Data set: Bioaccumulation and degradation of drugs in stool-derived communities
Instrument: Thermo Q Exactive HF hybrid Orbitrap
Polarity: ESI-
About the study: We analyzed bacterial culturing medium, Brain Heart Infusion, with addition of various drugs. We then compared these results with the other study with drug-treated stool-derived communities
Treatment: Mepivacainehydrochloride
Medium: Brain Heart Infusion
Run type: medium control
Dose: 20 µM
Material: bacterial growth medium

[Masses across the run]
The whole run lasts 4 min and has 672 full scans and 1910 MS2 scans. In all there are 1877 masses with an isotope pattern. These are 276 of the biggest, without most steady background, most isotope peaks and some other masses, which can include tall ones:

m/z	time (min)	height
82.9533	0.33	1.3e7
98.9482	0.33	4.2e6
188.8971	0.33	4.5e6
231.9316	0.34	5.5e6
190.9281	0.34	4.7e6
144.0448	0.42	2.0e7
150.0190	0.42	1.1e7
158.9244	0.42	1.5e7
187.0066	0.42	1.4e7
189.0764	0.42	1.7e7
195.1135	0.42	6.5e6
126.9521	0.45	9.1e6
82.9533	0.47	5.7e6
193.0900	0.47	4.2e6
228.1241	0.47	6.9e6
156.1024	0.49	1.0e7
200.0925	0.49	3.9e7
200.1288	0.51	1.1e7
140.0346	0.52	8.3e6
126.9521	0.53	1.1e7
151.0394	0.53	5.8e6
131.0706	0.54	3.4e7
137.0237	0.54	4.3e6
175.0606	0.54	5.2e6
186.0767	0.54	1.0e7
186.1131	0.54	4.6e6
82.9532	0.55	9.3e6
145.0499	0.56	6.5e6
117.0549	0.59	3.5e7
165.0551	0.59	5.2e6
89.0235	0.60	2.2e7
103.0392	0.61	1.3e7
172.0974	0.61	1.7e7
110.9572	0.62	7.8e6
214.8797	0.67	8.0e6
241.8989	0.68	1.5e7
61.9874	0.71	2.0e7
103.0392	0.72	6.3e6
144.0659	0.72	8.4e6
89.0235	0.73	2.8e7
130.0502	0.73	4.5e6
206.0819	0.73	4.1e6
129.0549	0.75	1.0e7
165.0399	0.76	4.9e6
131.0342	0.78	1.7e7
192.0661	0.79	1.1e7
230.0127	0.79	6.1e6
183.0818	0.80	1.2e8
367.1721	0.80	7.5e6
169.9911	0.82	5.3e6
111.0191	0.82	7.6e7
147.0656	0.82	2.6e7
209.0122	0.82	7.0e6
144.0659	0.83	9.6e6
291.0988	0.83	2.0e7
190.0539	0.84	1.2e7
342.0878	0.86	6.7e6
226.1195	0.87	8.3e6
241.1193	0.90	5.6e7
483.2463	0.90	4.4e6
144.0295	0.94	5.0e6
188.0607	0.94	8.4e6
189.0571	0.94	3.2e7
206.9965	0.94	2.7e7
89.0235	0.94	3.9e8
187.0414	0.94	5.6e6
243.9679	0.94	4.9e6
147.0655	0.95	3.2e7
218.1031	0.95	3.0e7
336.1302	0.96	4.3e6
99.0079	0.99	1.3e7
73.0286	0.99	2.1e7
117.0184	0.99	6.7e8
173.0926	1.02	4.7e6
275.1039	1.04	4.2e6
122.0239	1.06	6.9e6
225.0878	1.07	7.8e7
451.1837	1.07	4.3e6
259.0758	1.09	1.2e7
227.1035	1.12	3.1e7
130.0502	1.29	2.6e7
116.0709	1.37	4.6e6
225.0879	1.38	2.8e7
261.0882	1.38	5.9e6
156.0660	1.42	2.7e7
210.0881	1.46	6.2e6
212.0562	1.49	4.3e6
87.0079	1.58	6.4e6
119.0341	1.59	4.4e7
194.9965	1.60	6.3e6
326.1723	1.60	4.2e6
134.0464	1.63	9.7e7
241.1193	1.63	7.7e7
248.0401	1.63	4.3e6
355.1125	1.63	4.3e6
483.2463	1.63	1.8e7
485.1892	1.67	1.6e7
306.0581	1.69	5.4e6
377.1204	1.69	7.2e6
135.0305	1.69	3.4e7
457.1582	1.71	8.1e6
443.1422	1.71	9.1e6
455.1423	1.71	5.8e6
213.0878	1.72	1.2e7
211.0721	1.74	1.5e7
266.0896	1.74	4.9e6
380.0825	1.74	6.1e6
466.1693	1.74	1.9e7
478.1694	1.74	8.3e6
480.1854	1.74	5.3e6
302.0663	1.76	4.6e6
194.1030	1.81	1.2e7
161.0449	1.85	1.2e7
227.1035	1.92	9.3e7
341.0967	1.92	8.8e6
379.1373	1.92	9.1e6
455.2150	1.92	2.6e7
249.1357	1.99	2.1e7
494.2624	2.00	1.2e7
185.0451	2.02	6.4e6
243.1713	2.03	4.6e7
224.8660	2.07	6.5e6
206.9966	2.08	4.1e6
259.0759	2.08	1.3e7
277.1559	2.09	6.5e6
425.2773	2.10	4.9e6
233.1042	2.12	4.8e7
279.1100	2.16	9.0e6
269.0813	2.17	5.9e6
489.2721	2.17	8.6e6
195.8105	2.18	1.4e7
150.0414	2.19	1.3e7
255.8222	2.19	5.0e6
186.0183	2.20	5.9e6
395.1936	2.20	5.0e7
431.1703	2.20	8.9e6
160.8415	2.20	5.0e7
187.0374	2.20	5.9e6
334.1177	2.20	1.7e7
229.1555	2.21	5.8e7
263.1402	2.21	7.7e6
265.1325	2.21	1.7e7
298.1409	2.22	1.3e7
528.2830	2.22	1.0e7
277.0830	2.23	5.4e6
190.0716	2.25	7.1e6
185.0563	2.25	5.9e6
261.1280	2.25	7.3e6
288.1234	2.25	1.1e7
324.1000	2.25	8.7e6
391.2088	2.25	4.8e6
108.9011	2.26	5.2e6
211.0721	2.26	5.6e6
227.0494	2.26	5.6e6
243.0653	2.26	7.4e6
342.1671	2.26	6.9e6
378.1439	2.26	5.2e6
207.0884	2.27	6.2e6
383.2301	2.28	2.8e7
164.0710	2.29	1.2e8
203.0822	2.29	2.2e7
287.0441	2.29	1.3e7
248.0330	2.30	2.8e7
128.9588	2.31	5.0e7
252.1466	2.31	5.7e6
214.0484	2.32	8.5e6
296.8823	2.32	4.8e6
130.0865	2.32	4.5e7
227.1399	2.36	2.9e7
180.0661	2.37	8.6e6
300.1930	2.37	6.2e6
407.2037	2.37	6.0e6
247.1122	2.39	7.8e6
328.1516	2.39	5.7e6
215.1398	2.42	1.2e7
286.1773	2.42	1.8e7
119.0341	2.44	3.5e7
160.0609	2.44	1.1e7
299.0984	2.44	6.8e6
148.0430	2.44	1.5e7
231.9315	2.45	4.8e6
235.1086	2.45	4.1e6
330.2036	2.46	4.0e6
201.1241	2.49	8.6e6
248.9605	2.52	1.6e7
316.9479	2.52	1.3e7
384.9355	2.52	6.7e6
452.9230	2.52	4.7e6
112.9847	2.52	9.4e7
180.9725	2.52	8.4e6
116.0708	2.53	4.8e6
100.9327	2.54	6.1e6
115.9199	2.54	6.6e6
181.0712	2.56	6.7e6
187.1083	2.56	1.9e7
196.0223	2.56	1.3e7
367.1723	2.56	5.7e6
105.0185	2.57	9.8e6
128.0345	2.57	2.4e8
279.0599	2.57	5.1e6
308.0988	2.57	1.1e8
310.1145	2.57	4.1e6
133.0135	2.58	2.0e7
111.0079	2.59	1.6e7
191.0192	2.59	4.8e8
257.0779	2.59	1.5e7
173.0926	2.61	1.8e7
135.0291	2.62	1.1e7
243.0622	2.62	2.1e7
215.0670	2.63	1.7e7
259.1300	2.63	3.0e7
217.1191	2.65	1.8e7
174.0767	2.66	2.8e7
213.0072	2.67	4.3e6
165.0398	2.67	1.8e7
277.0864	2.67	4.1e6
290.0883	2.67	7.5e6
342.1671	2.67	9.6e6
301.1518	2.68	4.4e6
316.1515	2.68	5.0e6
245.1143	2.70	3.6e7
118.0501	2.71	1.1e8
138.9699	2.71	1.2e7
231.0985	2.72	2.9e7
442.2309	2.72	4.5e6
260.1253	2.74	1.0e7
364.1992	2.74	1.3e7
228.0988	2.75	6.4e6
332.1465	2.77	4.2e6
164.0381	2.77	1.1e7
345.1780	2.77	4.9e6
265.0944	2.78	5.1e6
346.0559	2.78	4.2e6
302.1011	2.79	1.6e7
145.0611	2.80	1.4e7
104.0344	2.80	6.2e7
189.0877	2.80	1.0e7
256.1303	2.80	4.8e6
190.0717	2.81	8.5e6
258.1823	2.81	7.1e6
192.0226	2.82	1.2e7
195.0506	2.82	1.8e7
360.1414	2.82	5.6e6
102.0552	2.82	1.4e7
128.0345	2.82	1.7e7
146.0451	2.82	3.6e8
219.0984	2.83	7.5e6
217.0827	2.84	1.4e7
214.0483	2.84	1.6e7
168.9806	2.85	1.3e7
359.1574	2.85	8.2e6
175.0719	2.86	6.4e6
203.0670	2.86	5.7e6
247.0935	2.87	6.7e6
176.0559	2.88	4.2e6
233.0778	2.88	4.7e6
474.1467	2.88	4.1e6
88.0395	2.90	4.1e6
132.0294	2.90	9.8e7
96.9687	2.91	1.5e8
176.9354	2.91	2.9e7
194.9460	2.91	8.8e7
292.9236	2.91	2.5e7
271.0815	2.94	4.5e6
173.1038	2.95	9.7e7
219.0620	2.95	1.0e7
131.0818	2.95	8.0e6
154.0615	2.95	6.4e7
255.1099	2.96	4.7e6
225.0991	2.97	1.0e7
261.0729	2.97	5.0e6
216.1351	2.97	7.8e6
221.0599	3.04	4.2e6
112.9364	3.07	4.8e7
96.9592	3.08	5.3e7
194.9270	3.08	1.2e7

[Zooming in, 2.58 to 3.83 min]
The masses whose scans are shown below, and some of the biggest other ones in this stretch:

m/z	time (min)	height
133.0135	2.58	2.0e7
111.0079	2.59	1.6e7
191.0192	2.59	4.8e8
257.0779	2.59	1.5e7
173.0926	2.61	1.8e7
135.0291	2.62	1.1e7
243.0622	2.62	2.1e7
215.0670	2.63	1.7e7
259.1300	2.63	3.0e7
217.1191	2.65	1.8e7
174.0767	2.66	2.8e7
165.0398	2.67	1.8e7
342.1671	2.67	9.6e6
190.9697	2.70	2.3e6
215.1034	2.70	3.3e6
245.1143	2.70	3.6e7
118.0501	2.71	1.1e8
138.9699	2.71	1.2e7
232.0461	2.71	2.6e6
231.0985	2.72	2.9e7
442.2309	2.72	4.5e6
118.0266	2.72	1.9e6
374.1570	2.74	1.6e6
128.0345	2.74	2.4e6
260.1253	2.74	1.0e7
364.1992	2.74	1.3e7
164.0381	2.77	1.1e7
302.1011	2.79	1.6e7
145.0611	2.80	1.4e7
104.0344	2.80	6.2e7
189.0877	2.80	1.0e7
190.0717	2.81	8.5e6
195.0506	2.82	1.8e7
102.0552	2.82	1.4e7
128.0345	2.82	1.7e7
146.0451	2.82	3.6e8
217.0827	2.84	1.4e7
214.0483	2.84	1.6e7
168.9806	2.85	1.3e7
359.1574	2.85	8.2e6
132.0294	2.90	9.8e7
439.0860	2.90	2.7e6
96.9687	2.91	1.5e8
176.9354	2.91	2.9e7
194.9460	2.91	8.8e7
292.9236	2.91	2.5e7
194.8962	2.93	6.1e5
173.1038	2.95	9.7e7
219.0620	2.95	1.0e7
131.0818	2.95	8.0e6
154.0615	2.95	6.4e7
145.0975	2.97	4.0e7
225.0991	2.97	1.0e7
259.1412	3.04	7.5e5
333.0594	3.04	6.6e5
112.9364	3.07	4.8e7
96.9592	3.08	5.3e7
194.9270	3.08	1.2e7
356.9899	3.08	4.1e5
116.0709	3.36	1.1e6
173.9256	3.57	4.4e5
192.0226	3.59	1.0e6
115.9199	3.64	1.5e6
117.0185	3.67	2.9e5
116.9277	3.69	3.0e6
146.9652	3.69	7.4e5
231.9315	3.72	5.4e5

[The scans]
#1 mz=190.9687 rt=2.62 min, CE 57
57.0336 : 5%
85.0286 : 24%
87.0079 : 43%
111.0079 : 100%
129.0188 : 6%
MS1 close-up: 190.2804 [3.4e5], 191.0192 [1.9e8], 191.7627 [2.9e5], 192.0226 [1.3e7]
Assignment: Tentative composition C2H7O6S2-. Another ion of the same compound would help confirm this. Much of the strong signal is not assigned to this ion. The spectrum may be mixed.

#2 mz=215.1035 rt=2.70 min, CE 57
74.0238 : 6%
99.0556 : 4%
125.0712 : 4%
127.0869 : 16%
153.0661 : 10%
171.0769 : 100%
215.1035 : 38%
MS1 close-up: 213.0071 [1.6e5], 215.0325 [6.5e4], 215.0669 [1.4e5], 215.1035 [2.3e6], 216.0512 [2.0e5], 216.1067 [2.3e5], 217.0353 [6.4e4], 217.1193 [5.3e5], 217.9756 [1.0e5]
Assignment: [M-H]- of C9H16N2O4; probably prolylthreonine, CC(O)C(NC(=O)C1CCCN1)C(=O)O or a near isomer. Class: Carboxylic acids and derivatives.

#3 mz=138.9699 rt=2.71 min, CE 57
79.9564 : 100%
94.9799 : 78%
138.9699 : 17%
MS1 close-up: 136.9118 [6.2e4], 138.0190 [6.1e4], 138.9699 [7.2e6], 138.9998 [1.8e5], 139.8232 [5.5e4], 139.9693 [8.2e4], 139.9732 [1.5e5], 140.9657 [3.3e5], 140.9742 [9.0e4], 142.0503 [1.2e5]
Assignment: Precursor loses CO2 to 94.9799. Likely Sulfoacetic acid, O=C(O)CS(=O)(=O)O (C2H4O5S, [M-H]-). Class: Organic sulfonic acids and derivatives.
Possible structures for C2H4O5S [M-H]- (probability):
- Sulfoacetic acid, O=C(O)CS(=O)(=O)O (0.80)
- something else (0.20)

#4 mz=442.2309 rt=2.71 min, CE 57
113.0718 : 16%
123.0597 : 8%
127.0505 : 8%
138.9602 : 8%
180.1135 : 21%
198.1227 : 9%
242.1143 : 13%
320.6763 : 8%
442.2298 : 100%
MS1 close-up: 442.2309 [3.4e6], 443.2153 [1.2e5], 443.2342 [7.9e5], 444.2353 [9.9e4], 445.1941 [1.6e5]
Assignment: Peaks explained: 198.1227 C9H16N3O2-, 180.1135 C9H14N3O-, 113.0718 C5H9N2O-. Tentative composition C19H32N5O7-.

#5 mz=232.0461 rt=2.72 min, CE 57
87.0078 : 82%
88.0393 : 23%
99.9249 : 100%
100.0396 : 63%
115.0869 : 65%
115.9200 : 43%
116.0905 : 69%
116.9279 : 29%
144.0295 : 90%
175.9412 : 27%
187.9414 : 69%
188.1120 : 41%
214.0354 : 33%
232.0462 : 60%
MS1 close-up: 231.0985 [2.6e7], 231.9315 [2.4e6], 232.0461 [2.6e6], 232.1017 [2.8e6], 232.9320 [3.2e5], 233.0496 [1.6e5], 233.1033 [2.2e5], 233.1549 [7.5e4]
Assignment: Precursor loses H2O to 214.0354. Composition C8H10NO7-; not identified further. The spectrum may be mixed.

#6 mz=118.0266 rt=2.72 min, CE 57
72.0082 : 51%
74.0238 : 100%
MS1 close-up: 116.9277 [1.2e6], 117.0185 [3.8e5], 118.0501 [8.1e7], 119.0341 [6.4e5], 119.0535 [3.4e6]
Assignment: Tentative composition C2H4N3O3-. This scan alone may not settle the call. The spectrum may be mixed.

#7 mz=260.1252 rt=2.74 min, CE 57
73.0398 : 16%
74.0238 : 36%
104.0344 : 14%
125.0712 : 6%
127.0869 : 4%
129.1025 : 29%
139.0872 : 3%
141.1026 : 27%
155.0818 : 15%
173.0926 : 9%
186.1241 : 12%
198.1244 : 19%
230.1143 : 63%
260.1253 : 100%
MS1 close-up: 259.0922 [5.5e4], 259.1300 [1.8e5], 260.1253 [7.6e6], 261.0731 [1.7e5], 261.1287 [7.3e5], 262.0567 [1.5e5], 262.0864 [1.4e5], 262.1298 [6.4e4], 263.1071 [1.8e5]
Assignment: Precursor loses CH2O to 230.1143, C2H2O3 to 186.1241. Candidate ion formulas, none certain: C10H18N3O5- 0.69. The first would be C10H19N3O5 as [M-H]-. Assuming C10H18N3O5-: assigned product ions: 230.1143 C9H16N3O4-, 74.0238 C2H4NO2-. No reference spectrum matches.

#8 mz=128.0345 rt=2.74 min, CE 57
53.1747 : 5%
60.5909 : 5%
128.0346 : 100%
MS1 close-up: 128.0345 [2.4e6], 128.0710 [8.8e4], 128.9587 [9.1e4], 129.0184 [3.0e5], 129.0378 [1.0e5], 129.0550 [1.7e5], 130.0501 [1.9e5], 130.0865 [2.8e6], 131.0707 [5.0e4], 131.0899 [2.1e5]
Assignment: Composition C5H6NO3-; not identified further. Possibly formed in the source.

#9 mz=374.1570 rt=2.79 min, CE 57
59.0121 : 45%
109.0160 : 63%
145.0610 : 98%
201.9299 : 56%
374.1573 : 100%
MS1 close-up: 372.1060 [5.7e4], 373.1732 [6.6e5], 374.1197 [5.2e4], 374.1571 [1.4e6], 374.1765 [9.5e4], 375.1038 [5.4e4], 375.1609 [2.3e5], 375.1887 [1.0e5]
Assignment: Ion C15H24N3O8-, likely [M-H]- of C15H25N3O8; structure open. This scan alone may not settle the call.
Possible structures for C15H25N3O8 [M-H]- (probability):
- Glu-Asp-Ile, CCC(C)C(NC(=O)C(CC(=O)O)NC(=O)C(N)CCC(=O)O)C(=O)O (0.05)
- Glu-Asp-Leu, CC(C)CC(NC(=O)C(CC(=O)O)NC(=O)C(N)CCC(=O)O)C(=O)O (0.05)
- something else (0.90)

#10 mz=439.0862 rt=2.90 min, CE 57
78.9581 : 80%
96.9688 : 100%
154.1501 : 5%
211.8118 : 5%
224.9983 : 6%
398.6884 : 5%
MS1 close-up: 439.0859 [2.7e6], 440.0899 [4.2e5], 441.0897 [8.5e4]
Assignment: Candidate ion formulas, none certain: C12H24O15P- 0.69; C13H20N4O11P- 0.30. The first would be C12H25O15P as [M-H]-. Assuming C12H24O15P-: fragment formulas: 96.9688 H2O4P-, 78.9581 O3P-. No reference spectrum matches.

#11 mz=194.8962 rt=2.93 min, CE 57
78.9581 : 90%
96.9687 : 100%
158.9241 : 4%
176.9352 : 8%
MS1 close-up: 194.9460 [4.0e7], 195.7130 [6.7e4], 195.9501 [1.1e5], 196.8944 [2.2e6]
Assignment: Reads as inorganic or metal-containing ion. The spectrum may be mixed.

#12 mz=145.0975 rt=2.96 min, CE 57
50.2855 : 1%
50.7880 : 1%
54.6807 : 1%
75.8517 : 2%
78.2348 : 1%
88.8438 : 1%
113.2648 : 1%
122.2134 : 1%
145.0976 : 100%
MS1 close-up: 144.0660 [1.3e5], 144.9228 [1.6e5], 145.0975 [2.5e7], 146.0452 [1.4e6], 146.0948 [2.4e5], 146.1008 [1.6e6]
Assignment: Composition C6H13N2O2-; not identified further. Possibly formed in the source.

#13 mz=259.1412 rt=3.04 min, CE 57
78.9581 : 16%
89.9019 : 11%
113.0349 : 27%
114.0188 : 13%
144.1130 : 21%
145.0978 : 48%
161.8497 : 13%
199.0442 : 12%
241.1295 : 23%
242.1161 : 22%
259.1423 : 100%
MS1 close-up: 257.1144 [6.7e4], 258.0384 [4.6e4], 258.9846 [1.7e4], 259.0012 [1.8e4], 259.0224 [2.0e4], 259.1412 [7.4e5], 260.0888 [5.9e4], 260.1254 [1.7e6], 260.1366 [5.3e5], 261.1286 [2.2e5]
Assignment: Precursor loses H2O to 241.1295. Candidate ion formulas, none certain: C10H19N4O4- 0.84. The first would be C10H20N4O4 as [M-H]-. Assuming C10H19N4O4-: fragments: 145.0978 C6H13N2O2-, 113.0349 C4H5N2O2-. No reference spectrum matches.

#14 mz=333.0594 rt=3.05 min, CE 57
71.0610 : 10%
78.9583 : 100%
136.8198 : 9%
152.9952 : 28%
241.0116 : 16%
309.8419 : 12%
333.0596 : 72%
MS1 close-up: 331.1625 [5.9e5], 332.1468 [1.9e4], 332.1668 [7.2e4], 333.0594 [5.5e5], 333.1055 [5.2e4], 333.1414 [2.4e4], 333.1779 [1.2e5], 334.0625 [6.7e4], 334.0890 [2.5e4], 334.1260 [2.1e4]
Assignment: Precursor loses C6H12O6 to 152.9952. Ion C9H18O11P-, likely [M-H]- of C9H19O11P; structure open.
Possible structures for C9H19O11P [M-H]- (probability):
- Glycerylphosphoinositol, O=P(O)(OCC(O)CO)OC1C(O)C(O)C(O)C(O)C1O (0.49)
- O=P(O)(OCC(O)CO)OC1OC(CO)C(O)C(O)C1O (0.07)
- O=P(O)(OC(CO)CO)OC1C(O)C(O)C(O)C(O)C1O (in silico) (0.03)
- something else (0.41)

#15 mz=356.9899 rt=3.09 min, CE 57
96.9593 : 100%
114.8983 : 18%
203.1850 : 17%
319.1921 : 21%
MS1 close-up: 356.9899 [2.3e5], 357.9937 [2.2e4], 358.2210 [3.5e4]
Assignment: Reads as inorganic or metal-containing ion.

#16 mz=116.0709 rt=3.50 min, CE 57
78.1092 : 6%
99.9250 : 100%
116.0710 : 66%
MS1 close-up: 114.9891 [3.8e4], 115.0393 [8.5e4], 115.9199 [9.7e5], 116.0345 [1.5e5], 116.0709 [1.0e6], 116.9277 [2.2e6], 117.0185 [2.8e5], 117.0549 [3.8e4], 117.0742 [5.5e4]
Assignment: Tentative composition C5H10NO2-. This scan alone may not settle the call. The spectrum may be mixed.

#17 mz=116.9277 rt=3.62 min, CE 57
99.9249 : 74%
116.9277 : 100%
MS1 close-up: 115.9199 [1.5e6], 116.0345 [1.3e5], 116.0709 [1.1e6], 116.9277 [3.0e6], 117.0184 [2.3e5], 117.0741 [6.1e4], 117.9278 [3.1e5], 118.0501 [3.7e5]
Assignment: Reads as inorganic or metal-containing ion.

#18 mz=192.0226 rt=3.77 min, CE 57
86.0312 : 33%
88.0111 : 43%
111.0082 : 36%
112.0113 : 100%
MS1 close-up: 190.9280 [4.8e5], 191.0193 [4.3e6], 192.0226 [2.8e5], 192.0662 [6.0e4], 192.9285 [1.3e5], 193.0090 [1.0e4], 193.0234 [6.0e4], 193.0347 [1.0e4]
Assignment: Composition C6H7O7-; not identified further. The selected precursor is its M+1 isotope peak.

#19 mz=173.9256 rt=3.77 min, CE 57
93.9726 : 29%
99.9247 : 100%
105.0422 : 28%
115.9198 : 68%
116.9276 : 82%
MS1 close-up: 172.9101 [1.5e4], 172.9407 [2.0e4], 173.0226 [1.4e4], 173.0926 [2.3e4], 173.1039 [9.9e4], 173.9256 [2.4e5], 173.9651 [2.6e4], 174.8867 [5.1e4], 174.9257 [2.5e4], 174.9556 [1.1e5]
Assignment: Reads as metal adduct ion.

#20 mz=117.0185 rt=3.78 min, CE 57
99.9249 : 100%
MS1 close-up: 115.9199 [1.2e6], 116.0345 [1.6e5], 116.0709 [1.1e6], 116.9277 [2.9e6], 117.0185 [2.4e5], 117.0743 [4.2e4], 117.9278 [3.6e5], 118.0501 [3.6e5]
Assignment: Composition C4H5O4-; not identified further. The spectrum may be mixed.

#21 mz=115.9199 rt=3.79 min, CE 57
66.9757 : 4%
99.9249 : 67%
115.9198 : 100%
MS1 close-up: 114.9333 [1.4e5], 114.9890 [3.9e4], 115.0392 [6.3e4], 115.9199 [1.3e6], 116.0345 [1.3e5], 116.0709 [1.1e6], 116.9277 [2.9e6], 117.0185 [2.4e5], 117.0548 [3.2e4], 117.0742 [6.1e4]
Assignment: Reads as inorganic or metal-containing ion. This scan alone may not settle the call. The spectrum may be mixed.

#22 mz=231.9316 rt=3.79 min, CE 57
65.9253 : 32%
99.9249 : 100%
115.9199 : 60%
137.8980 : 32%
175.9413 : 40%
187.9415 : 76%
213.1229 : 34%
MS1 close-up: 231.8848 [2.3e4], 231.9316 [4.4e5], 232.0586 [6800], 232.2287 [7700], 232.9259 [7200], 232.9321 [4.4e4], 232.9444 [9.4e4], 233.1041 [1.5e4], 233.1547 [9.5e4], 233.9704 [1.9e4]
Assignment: Reads as inorganic or metal-containing ion.

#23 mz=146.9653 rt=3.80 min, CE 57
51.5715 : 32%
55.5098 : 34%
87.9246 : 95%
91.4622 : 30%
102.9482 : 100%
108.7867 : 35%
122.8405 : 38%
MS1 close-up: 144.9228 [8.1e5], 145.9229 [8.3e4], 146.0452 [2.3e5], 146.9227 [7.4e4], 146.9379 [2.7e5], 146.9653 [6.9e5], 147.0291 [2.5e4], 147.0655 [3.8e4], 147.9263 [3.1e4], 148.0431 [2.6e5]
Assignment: Reads as inorganic or metal-containing ion. This scan alone may not settle the call.

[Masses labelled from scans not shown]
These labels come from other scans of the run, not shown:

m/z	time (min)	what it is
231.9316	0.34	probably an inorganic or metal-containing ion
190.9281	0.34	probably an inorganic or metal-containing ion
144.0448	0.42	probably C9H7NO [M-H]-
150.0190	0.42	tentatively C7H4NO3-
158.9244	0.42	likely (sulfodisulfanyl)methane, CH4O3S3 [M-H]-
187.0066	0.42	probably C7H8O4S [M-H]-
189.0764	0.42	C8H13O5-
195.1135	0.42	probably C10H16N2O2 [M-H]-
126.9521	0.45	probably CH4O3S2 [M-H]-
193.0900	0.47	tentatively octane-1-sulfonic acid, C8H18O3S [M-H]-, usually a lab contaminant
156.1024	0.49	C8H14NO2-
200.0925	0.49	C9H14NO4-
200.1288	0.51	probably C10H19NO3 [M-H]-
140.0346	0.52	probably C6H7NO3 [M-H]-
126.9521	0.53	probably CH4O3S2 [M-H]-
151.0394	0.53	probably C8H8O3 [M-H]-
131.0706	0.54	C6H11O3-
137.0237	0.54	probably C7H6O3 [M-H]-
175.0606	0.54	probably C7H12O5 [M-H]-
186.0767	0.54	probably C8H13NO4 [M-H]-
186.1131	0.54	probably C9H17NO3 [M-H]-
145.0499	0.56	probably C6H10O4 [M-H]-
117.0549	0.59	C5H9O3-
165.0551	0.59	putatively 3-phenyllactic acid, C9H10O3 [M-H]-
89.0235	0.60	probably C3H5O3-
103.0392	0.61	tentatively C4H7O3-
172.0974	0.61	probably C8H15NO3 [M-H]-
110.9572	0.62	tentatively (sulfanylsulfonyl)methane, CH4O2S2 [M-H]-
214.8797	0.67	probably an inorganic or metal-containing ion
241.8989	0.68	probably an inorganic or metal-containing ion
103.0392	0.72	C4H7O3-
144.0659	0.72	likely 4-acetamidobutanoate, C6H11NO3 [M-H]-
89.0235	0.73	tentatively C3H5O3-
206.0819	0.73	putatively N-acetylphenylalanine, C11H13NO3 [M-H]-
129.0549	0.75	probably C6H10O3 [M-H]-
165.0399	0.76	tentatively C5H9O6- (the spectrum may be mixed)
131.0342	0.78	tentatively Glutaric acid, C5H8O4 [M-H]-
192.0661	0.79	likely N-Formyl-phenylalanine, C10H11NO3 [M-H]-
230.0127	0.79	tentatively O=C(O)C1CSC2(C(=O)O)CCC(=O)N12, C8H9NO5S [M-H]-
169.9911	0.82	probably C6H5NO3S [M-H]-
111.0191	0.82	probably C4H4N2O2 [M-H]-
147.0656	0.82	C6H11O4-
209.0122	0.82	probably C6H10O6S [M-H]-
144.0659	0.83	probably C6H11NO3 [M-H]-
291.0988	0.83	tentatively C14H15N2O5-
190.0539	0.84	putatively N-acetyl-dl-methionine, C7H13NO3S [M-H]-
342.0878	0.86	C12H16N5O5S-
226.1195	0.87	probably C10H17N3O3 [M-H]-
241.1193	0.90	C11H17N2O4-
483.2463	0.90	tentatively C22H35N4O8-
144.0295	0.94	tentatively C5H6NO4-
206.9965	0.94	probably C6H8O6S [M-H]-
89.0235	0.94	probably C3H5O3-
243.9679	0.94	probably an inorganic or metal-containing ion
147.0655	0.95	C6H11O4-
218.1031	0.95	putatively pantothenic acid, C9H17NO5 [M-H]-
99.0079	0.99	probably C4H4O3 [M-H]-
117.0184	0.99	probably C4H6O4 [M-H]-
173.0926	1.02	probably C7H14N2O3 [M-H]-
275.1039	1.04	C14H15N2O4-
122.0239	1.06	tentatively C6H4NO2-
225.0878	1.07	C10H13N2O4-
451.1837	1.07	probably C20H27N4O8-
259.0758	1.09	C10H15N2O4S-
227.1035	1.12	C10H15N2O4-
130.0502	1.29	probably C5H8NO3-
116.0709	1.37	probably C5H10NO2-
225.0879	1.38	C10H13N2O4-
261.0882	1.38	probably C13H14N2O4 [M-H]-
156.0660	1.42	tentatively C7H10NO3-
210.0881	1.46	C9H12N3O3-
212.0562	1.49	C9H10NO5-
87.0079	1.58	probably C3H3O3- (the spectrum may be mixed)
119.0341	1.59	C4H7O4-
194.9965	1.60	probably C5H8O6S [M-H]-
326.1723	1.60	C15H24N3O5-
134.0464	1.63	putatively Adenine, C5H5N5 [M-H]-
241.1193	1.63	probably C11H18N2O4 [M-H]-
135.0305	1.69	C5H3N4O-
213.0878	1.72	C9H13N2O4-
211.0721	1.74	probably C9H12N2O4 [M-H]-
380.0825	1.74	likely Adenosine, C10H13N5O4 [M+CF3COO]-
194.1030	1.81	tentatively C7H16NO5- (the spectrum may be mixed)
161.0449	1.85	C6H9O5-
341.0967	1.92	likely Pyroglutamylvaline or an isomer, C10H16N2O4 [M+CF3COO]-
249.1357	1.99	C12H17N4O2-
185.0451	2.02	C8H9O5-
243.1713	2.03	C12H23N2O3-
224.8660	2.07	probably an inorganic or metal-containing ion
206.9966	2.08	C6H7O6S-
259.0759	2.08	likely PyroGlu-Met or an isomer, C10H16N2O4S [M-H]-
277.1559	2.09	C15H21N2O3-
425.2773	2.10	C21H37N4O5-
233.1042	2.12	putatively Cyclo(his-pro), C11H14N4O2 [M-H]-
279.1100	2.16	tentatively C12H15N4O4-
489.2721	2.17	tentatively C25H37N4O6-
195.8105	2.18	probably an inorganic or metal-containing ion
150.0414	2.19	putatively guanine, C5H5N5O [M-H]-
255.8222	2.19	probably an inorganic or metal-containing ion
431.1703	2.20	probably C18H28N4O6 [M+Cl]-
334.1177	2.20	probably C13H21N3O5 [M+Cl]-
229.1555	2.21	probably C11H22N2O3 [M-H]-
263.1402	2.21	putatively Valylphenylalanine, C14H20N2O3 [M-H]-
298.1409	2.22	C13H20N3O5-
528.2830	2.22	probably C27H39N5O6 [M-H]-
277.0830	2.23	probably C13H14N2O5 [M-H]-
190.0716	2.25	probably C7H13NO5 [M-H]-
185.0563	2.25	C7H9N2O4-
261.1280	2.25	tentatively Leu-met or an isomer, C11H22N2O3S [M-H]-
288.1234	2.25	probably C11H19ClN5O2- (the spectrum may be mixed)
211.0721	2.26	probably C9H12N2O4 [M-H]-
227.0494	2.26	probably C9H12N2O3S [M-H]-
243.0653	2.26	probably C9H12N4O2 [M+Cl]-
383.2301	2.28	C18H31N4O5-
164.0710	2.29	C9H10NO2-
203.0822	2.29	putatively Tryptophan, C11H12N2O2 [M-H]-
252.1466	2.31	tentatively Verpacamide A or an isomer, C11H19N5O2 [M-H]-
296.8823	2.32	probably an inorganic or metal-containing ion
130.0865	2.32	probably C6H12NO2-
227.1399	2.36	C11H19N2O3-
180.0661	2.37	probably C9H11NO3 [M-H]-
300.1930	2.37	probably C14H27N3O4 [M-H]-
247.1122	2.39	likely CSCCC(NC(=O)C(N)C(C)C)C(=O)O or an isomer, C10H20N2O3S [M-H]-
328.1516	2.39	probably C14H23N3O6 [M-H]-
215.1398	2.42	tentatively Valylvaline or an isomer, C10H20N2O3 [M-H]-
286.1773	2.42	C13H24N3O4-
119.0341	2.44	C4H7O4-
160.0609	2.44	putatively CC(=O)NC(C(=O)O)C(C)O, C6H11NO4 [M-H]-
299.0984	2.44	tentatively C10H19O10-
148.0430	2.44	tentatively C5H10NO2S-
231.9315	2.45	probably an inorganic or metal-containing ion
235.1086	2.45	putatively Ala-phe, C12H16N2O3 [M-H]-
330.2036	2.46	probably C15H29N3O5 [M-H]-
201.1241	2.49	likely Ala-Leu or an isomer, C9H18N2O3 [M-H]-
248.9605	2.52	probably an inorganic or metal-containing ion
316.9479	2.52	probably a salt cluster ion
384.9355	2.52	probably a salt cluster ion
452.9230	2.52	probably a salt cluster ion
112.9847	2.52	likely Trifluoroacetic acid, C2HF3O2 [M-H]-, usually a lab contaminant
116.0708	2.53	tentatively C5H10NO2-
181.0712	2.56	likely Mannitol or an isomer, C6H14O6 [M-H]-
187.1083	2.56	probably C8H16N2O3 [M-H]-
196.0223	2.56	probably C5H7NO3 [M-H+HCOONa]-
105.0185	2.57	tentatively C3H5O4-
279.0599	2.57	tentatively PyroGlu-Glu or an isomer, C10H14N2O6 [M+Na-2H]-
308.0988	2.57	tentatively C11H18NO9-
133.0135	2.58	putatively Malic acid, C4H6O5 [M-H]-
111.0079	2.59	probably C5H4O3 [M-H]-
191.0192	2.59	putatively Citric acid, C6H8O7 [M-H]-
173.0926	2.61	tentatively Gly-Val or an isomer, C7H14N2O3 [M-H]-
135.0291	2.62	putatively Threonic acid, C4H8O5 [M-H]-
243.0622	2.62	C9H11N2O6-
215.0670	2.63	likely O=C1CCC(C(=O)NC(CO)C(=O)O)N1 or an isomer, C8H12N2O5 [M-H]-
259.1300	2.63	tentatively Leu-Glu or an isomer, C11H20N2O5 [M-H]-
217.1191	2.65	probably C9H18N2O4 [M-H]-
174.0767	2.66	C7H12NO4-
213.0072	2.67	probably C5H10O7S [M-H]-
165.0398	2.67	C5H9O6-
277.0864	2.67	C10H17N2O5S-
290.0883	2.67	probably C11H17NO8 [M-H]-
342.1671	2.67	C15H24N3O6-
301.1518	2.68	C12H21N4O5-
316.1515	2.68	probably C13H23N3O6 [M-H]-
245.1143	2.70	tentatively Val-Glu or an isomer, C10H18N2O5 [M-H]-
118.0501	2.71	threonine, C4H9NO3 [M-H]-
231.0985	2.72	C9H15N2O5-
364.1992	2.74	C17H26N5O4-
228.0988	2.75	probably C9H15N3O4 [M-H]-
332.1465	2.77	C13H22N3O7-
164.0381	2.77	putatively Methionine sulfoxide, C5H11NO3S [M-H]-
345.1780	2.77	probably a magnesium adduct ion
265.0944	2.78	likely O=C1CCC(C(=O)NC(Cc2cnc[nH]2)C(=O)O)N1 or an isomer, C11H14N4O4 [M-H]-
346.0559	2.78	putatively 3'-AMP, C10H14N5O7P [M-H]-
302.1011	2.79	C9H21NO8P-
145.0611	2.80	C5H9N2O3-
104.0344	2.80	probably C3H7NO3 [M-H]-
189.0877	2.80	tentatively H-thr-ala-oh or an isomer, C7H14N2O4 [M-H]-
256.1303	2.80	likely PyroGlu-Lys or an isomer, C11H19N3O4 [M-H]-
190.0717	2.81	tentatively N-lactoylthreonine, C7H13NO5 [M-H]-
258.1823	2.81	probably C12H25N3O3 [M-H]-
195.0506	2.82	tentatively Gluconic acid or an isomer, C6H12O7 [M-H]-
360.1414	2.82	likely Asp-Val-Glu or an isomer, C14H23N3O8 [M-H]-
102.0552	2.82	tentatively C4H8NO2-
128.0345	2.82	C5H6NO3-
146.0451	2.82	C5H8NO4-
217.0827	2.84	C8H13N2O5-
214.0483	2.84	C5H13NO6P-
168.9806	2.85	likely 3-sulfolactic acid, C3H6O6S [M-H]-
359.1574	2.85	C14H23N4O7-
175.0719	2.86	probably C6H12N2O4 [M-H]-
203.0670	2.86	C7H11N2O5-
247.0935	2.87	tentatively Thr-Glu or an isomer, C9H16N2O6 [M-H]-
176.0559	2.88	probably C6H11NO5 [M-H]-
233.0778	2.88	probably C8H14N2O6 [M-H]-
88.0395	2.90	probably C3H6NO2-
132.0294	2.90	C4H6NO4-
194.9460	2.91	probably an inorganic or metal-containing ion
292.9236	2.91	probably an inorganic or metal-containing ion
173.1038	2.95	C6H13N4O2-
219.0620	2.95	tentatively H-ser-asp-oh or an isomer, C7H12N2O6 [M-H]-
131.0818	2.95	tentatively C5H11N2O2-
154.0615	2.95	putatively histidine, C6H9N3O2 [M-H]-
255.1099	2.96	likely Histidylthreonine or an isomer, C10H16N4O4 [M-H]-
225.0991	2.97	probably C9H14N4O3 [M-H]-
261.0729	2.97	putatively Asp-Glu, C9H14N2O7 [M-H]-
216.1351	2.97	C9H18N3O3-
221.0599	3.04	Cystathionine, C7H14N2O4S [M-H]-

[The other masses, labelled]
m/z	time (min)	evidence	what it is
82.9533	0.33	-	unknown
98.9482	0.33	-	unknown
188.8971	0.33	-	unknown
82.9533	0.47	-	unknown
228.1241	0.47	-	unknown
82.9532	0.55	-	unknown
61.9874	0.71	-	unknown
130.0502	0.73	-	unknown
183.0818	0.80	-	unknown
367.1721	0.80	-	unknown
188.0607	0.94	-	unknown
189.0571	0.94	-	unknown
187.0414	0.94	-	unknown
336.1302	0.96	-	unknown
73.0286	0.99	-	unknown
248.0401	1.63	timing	probably [M+CF3COO]- of the molecule that gives 134.0464 (putatively Adenine)
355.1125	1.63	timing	probably [M+CF3COO]- of the molecule that gives 241.1193 (C11H18N2O4)
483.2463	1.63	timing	probably [2M-H]- of the molecule that gives 241.1193 (C11H18N2O4)
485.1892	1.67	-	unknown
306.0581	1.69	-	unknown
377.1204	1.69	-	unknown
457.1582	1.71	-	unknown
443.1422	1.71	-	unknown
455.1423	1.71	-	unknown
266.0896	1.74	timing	probably [M-H]- of the molecule that gives 380.0825 (likely Adenosine)
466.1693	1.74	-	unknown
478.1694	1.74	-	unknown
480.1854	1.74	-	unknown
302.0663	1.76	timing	probably [M+Cl]- of the molecule that gives 380.0825 (likely Adenosine)
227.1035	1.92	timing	probably [M-H]- of the molecule that gives 341.0967 (likely Pyroglutamylvaline or an isomer)
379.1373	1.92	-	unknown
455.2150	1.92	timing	probably [2M-H]- of the molecule that gives 341.0967 (likely Pyroglutamylvaline or an isomer)
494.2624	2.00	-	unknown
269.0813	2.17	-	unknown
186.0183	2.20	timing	probably [M+Cl]- of the molecule that gives 150.0414 (putatively guanine)
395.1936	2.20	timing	probably [M-H]- of the molecule that gives 431.1703 (C18H28N4O6)
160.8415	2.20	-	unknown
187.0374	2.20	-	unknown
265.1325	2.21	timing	probably [M+Cl]- of the molecule that gives 229.1555 (C11H22N2O3)
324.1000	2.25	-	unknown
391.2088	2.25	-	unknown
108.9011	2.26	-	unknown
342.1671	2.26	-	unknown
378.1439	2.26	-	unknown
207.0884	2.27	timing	probably [M-H]- of the molecule that gives 243.0653 (C9H12N4O2)
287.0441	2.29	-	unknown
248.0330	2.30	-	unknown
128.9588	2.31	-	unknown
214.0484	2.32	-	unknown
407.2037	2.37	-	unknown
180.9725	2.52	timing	probably [M-H+HCOONa]- of the molecule that gives 112.9847 (likely Trifluoroacetic acid), usually a lab contaminant
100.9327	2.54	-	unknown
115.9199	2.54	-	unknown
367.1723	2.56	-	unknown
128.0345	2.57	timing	probably [M-H]- of the molecule that gives 196.0223 (C5H7NO3)
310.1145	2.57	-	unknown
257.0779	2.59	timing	probably [M-H]- of the molecule that gives 279.0599 (tentatively PyroGlu-Glu or an isomer)
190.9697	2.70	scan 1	tentatively C2H7O6S2- (the spectrum may be mixed)
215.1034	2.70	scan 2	likely prolylthreonine or an isomer, C9H16N2O4 [M-H]-
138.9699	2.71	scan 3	likely Sulfoacetic acid, C2H4O5S [M-H]-
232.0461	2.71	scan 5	probably C8H10NO7- (the spectrum may be mixed)
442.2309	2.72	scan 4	tentatively C19H32N5O7-
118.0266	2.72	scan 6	tentatively C2H4N3O3- (the spectrum may be mixed)
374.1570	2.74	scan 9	probably C15H25N3O8 [M-H]-
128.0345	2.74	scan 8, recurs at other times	probably C5H6NO3- (perhaps background, or a peak's tail)
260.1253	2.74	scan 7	unknown
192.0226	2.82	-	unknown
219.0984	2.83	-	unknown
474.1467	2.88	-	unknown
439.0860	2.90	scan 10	unknown
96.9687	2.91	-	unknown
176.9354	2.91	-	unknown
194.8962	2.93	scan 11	probably an inorganic or metal-containing ion
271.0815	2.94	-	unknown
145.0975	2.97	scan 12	probably C6H13N2O2-
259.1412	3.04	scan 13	unknown
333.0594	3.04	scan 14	probably C9H19O11P [M-H]-
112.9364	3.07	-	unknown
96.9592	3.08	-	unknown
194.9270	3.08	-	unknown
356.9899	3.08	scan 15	probably an inorganic or metal-containing ion
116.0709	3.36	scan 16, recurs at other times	tentatively C5H10NO2- (the spectrum may be mixed) (perhaps background, or a peak's tail)
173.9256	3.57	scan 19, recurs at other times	probably a metal adduct ion (perhaps background, or a peak's tail)
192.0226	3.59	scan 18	perhaps an isotope peak of C6H7O7-
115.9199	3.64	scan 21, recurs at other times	probably an inorganic or metal-containing ion (perhaps background, or a peak's tail)
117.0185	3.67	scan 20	probably C4H5O4- (the spectrum may be mixed)
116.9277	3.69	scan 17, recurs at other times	probably an inorganic or metal-containing ion (perhaps background, or a peak's tail)
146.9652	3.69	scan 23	probably an inorganic or metal-containing ion
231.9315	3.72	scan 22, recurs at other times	probably an inorganic or metal-containing ion (perhaps background, or a peak's tail)

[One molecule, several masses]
- At 1.63 min, 2 masses probably come from one molecule, putatively Adenine (C5H5N5): 134.0464 [M-H]- and 248.0401 [M+CF3COO]-.
- At 1.63 min, 3 masses probably come from one molecule, C11H18N2O4: 241.1193 [M-H]-, 355.1125 [M+CF3COO]- and 483.2463 [2M-H]-.
- At 1.74 min, 3 masses probably come from one molecule, likely Adenosine (C10H13N5O4): 380.0825 [M+CF3COO]-, 266.0896 [M-H]- and 302.0663 [M+Cl]-.
- At 1.92 min, 3 masses probably come from one molecule, likely Pyroglutamylvaline or an isomer (C10H16N2O4): 341.0967 [M+CF3COO]-, 227.1035 [M-H]- and 455.2150 [2M-H]-.
- At 2.19 min, 2 masses probably come from one molecule, putatively guanine (C5H5N5O): 150.0414 [M-H]- and 186.0183 [M+Cl]-.
- At 2.20 min, 2 masses probably come from one molecule, C18H28N4O6: 431.1703 [M+Cl]- and 395.1936 [M-H]-.
- At 2.21 min, 2 masses probably come from one molecule, C11H22N2O3: 229.1555 [M-H]- and 265.1325 [M+Cl]-.
- At 2.26 min, 2 masses probably come from one molecule, C9H12N4O2: 243.0653 [M+Cl]- and 207.0884 [M-H]-.
- At 2.52 min, 2 masses probably come from one molecule, likely Trifluoroacetic acid (C2HF3O2), usually a lab contaminant: 112.9847 [M-H]- and 180.9725 [M-H+HCOONa]-.
- At 2.56 min, 2 masses probably come from one molecule, C5H7NO3: 196.0223 [M-H+HCOONa]- and 128.0345 [M-H]-.
- At 2.57 min, 2 masses probably come from one molecule, tentatively PyroGlu-Glu or an isomer (C10H14N2O6): 279.0599 [M+Na-2H]- and 257.0779 [M-H]-.